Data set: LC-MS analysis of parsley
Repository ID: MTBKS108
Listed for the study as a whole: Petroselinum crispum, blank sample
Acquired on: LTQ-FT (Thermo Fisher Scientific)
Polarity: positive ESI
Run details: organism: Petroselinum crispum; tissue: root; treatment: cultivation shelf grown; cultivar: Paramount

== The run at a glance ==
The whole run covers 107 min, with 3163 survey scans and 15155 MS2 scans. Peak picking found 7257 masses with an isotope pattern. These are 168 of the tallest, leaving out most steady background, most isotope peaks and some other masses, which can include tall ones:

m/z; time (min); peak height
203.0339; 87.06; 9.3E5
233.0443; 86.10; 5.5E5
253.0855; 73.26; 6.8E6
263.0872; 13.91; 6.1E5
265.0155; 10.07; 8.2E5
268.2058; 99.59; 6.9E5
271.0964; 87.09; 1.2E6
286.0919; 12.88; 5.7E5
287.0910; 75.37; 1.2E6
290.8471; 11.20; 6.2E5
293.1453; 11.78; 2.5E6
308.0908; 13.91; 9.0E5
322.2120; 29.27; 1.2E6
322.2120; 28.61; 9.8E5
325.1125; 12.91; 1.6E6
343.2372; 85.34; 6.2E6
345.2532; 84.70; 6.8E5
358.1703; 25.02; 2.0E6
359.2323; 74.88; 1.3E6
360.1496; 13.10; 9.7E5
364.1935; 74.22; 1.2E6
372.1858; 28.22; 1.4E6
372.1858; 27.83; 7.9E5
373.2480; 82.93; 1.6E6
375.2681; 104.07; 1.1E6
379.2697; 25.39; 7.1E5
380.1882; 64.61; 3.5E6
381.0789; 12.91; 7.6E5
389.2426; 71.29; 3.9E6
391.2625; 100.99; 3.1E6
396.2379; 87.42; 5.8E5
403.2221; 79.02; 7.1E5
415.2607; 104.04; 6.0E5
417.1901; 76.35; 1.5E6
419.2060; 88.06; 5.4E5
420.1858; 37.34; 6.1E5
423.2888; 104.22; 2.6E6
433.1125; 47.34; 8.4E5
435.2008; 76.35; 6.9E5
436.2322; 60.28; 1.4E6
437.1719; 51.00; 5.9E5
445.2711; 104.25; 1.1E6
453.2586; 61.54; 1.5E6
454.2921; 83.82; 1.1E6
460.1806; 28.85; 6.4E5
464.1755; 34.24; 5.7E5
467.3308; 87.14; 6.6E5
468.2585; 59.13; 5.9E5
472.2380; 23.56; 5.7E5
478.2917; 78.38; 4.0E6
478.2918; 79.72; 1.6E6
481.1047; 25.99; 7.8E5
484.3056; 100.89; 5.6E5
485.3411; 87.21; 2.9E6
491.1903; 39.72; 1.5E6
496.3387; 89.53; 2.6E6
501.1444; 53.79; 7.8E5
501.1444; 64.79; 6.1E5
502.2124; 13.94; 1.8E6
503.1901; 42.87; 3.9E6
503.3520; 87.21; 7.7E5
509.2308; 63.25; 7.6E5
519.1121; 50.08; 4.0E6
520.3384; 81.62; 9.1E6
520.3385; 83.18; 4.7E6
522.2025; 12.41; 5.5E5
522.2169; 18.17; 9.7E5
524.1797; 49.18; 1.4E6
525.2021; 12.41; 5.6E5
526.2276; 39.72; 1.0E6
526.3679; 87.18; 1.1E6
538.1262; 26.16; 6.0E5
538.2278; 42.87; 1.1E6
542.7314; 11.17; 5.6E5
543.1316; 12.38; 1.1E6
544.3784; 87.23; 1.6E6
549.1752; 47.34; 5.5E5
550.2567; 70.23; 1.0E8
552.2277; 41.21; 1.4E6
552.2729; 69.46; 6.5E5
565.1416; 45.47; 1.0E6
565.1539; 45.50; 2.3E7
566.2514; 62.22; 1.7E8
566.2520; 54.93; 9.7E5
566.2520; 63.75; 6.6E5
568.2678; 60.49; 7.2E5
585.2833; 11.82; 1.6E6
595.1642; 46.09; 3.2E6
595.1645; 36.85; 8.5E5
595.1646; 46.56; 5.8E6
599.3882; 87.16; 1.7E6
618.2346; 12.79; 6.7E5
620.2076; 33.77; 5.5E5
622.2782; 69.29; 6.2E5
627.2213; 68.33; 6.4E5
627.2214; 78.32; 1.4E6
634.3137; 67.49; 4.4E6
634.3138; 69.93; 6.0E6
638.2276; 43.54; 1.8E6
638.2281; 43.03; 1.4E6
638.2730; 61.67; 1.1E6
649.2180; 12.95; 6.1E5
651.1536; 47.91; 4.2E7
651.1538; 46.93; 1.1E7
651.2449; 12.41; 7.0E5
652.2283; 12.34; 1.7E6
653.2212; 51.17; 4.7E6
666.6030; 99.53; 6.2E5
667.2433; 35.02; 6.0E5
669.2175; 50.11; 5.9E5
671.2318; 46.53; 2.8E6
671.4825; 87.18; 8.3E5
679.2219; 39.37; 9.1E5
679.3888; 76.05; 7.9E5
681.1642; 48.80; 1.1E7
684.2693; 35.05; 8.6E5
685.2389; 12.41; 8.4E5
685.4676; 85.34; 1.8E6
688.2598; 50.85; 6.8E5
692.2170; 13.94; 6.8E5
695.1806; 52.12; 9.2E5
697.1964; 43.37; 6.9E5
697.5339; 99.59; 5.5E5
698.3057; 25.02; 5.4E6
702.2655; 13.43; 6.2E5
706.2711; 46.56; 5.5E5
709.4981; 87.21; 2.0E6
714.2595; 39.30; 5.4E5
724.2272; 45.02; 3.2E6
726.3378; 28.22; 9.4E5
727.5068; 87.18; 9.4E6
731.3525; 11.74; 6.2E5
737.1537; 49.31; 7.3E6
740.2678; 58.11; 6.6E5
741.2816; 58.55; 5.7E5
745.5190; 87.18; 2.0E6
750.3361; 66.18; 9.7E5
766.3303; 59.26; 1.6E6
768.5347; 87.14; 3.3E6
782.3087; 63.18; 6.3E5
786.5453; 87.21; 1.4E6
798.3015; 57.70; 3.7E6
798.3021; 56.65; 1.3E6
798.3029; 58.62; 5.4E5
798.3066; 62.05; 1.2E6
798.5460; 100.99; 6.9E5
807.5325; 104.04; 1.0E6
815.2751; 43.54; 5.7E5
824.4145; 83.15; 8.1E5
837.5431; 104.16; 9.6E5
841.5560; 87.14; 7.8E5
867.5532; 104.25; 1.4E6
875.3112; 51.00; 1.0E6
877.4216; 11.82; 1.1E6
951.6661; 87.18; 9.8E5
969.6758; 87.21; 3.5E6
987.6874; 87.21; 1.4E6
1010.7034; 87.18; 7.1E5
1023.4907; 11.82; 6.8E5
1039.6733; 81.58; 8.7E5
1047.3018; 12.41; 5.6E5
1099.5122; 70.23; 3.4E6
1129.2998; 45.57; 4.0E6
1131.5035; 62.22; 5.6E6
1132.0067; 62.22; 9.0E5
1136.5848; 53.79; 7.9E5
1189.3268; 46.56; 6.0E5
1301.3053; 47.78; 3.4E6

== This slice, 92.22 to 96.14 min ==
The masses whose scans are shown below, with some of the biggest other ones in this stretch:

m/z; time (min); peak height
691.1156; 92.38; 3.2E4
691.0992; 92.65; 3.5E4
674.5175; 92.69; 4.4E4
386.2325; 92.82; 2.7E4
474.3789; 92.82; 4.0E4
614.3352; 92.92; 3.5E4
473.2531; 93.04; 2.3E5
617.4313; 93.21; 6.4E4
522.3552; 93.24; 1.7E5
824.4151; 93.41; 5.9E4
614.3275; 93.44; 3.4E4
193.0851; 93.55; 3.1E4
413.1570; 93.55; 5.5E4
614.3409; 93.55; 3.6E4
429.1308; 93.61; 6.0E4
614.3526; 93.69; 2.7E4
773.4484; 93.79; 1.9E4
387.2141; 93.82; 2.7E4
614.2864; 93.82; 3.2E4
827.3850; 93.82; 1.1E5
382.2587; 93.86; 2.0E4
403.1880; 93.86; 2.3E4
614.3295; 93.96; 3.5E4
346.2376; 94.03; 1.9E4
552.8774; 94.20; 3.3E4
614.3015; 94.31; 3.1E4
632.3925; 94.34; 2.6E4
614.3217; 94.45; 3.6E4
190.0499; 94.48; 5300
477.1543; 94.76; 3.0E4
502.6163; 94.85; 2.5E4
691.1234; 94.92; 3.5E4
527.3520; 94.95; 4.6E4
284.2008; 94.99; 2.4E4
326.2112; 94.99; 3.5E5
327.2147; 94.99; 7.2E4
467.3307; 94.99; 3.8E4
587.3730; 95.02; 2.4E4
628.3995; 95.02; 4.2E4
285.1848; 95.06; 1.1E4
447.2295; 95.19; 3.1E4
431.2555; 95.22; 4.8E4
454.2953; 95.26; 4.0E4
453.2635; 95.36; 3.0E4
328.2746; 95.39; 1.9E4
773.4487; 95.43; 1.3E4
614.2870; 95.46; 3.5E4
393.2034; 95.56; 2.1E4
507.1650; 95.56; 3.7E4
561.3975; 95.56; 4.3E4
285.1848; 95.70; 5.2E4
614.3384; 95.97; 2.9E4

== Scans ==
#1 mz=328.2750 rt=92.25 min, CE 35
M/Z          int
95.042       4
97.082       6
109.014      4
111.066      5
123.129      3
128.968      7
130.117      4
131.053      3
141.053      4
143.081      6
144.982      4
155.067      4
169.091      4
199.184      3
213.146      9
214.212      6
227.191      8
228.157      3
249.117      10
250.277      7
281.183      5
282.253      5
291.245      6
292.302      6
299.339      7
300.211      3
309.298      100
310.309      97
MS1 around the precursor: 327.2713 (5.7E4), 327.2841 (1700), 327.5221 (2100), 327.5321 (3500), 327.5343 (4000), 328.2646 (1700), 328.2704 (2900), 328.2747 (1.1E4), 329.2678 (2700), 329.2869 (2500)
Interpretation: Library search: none. Formula: undetermined. Low-mass fragments fit 111.066 C4H7N4+. The spectrum may be mixed.

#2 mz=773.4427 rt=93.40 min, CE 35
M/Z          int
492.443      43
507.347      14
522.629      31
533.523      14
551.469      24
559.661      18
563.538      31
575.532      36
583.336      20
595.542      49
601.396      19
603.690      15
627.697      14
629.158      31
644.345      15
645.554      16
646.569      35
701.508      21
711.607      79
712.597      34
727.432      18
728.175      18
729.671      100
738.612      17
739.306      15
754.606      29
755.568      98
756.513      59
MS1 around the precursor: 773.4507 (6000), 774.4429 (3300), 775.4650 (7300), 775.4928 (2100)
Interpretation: Tentative composition C41H66NaO12+. Some main peaks are unassigned, so the spectrum may be mixed.

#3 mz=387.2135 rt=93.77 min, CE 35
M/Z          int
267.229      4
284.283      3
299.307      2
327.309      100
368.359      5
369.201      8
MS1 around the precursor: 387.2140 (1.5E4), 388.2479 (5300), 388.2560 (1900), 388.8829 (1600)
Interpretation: Tentative composition C21H32NaO5+. A better scan would help confirm this. Some main peaks are unassigned, so the spectrum may be mixed.

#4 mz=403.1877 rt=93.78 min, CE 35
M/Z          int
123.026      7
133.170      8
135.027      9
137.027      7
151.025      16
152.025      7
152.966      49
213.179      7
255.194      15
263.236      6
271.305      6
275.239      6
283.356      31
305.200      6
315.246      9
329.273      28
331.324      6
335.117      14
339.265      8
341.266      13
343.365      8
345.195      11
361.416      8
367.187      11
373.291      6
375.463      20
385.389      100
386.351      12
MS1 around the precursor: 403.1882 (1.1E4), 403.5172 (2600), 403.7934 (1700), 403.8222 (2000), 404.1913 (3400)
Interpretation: Comes out with scan 3, and the two masses fit one molecule, C21H32O5, as [M+Na]+ there and [M+K]+ here. That would make the ion C21H32KO5+.

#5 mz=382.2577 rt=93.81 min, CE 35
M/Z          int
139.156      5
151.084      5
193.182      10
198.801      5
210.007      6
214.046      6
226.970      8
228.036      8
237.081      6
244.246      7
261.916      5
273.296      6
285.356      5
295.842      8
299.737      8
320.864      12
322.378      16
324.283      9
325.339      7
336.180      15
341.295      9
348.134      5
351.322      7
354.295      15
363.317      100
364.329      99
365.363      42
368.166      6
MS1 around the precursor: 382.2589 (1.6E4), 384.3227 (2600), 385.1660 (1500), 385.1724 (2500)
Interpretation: Appears at about the same time as scan 3, and the two masses fit one molecule, C21H32O5, as [M+Na]+ there and [M+NH4]+ here. The ion is then C21H36NO5+.

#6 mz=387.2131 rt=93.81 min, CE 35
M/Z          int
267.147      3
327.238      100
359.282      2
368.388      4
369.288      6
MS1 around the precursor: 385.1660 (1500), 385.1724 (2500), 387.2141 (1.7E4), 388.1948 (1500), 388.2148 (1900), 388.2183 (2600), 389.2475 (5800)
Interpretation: Tentative composition C21H32NaO5+. A better scan would help confirm this. Some main peaks are unassigned, so the spectrum may be mixed.

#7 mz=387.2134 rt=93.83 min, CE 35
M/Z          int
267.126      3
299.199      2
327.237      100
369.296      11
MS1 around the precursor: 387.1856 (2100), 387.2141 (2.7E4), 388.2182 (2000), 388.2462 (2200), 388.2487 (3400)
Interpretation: Tentative composition C21H32NaO5+. A better scan would help confirm this. Some main peaks are unassigned, so the spectrum may be mixed.

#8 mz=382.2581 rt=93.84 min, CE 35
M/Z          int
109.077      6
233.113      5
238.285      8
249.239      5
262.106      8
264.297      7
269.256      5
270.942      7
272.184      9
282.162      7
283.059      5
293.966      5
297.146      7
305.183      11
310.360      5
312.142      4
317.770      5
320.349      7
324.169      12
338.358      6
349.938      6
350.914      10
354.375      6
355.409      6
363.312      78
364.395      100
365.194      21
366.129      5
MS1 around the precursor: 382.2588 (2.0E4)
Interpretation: Elutes with scan 3, and the two masses fit one molecule, C21H32O5, as [M+Na]+ there and [M+NH4]+ here. That would make the ion C21H36NO5+.

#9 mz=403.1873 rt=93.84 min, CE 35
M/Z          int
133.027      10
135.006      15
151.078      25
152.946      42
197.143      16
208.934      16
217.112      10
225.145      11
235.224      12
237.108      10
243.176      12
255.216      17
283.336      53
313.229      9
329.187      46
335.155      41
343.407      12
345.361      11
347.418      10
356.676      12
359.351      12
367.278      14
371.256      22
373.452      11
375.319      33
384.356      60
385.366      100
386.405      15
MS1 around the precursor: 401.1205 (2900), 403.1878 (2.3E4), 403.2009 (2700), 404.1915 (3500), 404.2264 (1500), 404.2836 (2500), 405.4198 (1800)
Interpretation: Appears at about the same time as scan 3, and together they fit one molecule, C21H32O5, as [M+Na]+ there and [M+K]+ here. So this ion is probably C21H32KO5+.

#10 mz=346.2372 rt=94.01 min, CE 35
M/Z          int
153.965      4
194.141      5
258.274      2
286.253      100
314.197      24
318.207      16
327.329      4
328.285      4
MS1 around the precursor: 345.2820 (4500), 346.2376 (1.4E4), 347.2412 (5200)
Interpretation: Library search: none. Formula candidates: C21H32NO3+, score 0.70. The first would be C21H31NO3 as [M+H]+. Neutral losses: C2H4 to 318.207.

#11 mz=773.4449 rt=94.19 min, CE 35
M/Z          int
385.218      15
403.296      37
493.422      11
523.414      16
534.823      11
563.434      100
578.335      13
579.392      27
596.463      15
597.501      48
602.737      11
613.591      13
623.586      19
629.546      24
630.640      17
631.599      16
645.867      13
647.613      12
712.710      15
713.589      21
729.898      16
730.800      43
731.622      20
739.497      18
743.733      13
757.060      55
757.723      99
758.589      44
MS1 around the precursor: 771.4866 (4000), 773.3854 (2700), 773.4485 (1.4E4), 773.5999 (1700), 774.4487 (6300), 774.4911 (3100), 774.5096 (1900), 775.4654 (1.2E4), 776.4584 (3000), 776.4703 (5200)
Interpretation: Tentative composition C41H66NaO12+. Some main peaks are unassigned, so the spectrum may be mixed.

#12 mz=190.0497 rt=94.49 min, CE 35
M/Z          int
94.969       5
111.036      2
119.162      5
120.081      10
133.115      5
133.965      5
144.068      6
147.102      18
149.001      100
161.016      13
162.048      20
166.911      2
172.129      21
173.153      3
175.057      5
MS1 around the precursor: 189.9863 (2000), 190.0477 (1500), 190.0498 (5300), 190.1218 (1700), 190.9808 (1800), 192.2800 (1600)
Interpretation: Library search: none. Formula: undetermined.

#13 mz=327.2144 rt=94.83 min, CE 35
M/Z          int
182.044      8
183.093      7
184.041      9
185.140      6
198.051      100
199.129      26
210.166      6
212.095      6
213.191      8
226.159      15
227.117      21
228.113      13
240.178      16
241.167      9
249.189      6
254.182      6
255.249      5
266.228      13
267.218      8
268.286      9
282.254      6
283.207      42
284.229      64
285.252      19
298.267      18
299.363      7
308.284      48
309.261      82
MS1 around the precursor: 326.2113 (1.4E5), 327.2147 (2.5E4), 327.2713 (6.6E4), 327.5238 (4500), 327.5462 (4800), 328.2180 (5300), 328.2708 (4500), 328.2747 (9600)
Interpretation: Tentative composition C21H28NO2+. What was isolated is the M+1 isotope of that ion. The spectrum may be mixed.

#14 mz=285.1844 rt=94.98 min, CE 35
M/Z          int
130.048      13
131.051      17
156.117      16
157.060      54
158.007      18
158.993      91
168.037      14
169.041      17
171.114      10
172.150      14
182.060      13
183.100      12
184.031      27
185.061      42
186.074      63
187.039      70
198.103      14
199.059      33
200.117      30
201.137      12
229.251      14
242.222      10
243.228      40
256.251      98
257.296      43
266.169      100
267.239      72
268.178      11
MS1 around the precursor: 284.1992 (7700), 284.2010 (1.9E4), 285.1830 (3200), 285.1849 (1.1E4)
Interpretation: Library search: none. Formula: undetermined.

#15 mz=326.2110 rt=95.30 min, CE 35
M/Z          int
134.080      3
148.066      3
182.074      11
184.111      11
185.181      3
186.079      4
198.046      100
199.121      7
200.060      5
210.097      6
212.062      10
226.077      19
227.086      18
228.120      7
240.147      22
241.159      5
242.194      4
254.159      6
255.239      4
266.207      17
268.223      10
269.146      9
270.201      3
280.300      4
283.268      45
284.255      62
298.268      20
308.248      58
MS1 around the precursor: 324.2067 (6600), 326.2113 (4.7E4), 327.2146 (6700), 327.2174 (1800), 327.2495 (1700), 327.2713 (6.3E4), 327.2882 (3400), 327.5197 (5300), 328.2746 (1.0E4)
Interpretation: Tentative composition C21H28NO2+. Another ion of the same compound would help confirm this. Some main peaks are unassigned, so the spectrum may be mixed.

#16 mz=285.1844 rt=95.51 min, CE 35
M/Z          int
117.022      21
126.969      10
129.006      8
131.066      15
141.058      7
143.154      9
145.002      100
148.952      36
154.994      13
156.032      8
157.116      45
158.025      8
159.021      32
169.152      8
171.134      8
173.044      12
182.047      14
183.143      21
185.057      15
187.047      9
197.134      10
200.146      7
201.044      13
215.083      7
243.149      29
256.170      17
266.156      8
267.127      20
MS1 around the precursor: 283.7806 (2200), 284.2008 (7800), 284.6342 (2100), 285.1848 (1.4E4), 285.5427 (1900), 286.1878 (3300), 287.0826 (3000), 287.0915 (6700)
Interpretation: Tentative composition C19H25O2+. A better scan would help confirm this. Some main peaks are unassigned, so the spectrum may be mixed.

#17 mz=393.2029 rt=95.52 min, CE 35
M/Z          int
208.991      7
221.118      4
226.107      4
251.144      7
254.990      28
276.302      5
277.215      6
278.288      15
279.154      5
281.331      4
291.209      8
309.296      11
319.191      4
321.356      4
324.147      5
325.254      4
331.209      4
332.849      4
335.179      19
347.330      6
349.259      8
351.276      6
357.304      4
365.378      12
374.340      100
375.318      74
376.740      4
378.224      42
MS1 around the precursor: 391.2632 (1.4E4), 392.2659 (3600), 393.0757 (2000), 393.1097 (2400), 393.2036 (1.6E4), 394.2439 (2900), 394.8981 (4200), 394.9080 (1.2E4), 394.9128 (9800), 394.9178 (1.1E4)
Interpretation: Tentative composition C23H30NaO4+. Another ion of the same compound would help confirm this. Some main peaks are unassigned, so the spectrum may be mixed.

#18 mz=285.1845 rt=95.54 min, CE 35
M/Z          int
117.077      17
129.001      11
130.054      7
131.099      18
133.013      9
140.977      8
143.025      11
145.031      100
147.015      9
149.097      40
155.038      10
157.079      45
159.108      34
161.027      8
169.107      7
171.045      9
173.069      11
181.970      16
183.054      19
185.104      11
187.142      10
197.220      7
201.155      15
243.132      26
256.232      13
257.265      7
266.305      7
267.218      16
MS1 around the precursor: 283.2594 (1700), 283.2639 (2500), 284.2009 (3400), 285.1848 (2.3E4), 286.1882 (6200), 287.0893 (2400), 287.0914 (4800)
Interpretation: Tentative composition C19H25O2+. A better scan would help confirm this. Some main peaks are unassigned, so the spectrum may be mixed.

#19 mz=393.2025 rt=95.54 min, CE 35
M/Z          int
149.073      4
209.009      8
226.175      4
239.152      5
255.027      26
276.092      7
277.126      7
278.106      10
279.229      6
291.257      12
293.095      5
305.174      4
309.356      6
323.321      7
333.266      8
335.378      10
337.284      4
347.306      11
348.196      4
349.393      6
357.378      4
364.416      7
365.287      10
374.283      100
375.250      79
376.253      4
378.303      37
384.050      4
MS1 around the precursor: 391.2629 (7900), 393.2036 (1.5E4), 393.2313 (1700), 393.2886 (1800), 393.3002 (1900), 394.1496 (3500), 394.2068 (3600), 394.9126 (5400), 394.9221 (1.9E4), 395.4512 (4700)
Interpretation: Tentative composition C23H30NaO4+. Another ion of the same compound would help confirm this. Some main peaks are unassigned, so the spectrum may be mixed.

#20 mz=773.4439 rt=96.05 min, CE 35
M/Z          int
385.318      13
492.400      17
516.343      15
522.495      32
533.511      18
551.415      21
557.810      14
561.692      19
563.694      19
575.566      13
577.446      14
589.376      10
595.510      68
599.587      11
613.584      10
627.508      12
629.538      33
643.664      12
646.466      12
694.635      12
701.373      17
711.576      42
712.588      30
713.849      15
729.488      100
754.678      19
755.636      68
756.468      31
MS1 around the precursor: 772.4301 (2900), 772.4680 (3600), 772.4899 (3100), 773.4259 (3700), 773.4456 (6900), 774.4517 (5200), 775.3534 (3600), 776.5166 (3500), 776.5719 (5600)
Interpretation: Tentative composition C41H66NaO12+. Some main peaks are unassigned, so the spectrum may be mixed.

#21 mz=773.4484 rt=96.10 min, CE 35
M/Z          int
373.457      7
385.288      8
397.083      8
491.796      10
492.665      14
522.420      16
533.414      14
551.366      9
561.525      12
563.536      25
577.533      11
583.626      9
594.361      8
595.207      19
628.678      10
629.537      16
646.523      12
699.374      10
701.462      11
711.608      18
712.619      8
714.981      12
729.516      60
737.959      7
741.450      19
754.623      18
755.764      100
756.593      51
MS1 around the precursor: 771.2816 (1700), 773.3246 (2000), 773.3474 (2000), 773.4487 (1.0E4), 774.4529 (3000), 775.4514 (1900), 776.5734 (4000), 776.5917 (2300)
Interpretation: Tentative composition C41H66NaO12+. A better scan would help confirm this. Some main peaks are unassigned, so the spectrum may be mixed.

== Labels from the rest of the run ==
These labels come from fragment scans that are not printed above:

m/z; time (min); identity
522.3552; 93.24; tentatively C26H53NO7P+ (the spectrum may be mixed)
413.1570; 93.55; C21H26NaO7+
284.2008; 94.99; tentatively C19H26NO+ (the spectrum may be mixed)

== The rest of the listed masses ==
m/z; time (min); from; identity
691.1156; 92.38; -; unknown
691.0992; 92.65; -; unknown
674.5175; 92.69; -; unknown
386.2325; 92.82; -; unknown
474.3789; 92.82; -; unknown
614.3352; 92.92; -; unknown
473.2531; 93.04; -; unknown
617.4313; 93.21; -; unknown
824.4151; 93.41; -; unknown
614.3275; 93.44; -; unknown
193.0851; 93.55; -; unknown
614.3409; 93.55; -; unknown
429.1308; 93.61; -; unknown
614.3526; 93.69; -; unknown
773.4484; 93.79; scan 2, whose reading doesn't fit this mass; unknown
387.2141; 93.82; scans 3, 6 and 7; tentatively C21H32NaO5+ (the spectrum may be mixed), which with 382.2587 and 403.1880 fits [M+Na]+ of C21H32O5
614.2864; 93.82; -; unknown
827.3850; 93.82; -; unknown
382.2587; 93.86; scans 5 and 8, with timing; probably [M+NH4]+ of the molecule that gives 387.2141 (tentatively C21H32O5)
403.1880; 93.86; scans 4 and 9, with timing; probably [M+K]+ of the molecule that gives 387.2141 (tentatively C21H32O5)
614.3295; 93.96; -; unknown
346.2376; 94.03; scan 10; unknown
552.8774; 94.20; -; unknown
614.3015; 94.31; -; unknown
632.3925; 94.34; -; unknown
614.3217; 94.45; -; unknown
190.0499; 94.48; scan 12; unknown
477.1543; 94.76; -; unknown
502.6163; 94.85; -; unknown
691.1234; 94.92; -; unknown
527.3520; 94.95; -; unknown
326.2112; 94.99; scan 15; tentatively C21H28NO2+ (the spectrum may be mixed)
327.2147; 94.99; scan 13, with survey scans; probably an isotope peak of 326.2112
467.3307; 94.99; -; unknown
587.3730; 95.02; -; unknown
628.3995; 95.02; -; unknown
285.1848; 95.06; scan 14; unknown
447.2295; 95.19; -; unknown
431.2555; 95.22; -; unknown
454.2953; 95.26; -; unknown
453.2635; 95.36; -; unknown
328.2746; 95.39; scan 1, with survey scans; probably an isotope peak of 327.2713
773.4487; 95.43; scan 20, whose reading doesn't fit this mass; unknown
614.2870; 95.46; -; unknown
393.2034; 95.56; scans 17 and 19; tentatively C23H30NaO4+ (the spectrum may be mixed)
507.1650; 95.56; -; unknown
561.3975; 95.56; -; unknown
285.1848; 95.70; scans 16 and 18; tentatively C19H25O2+ (the spectrum may be mixed)
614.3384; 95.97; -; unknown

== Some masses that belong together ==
- At 93.82 min, 3 masses probably come from one molecule, C21H32O5: 387.2141 [M+Na]+, 382.2587 [M+NH4]+ and 403.1880 [M+K]+.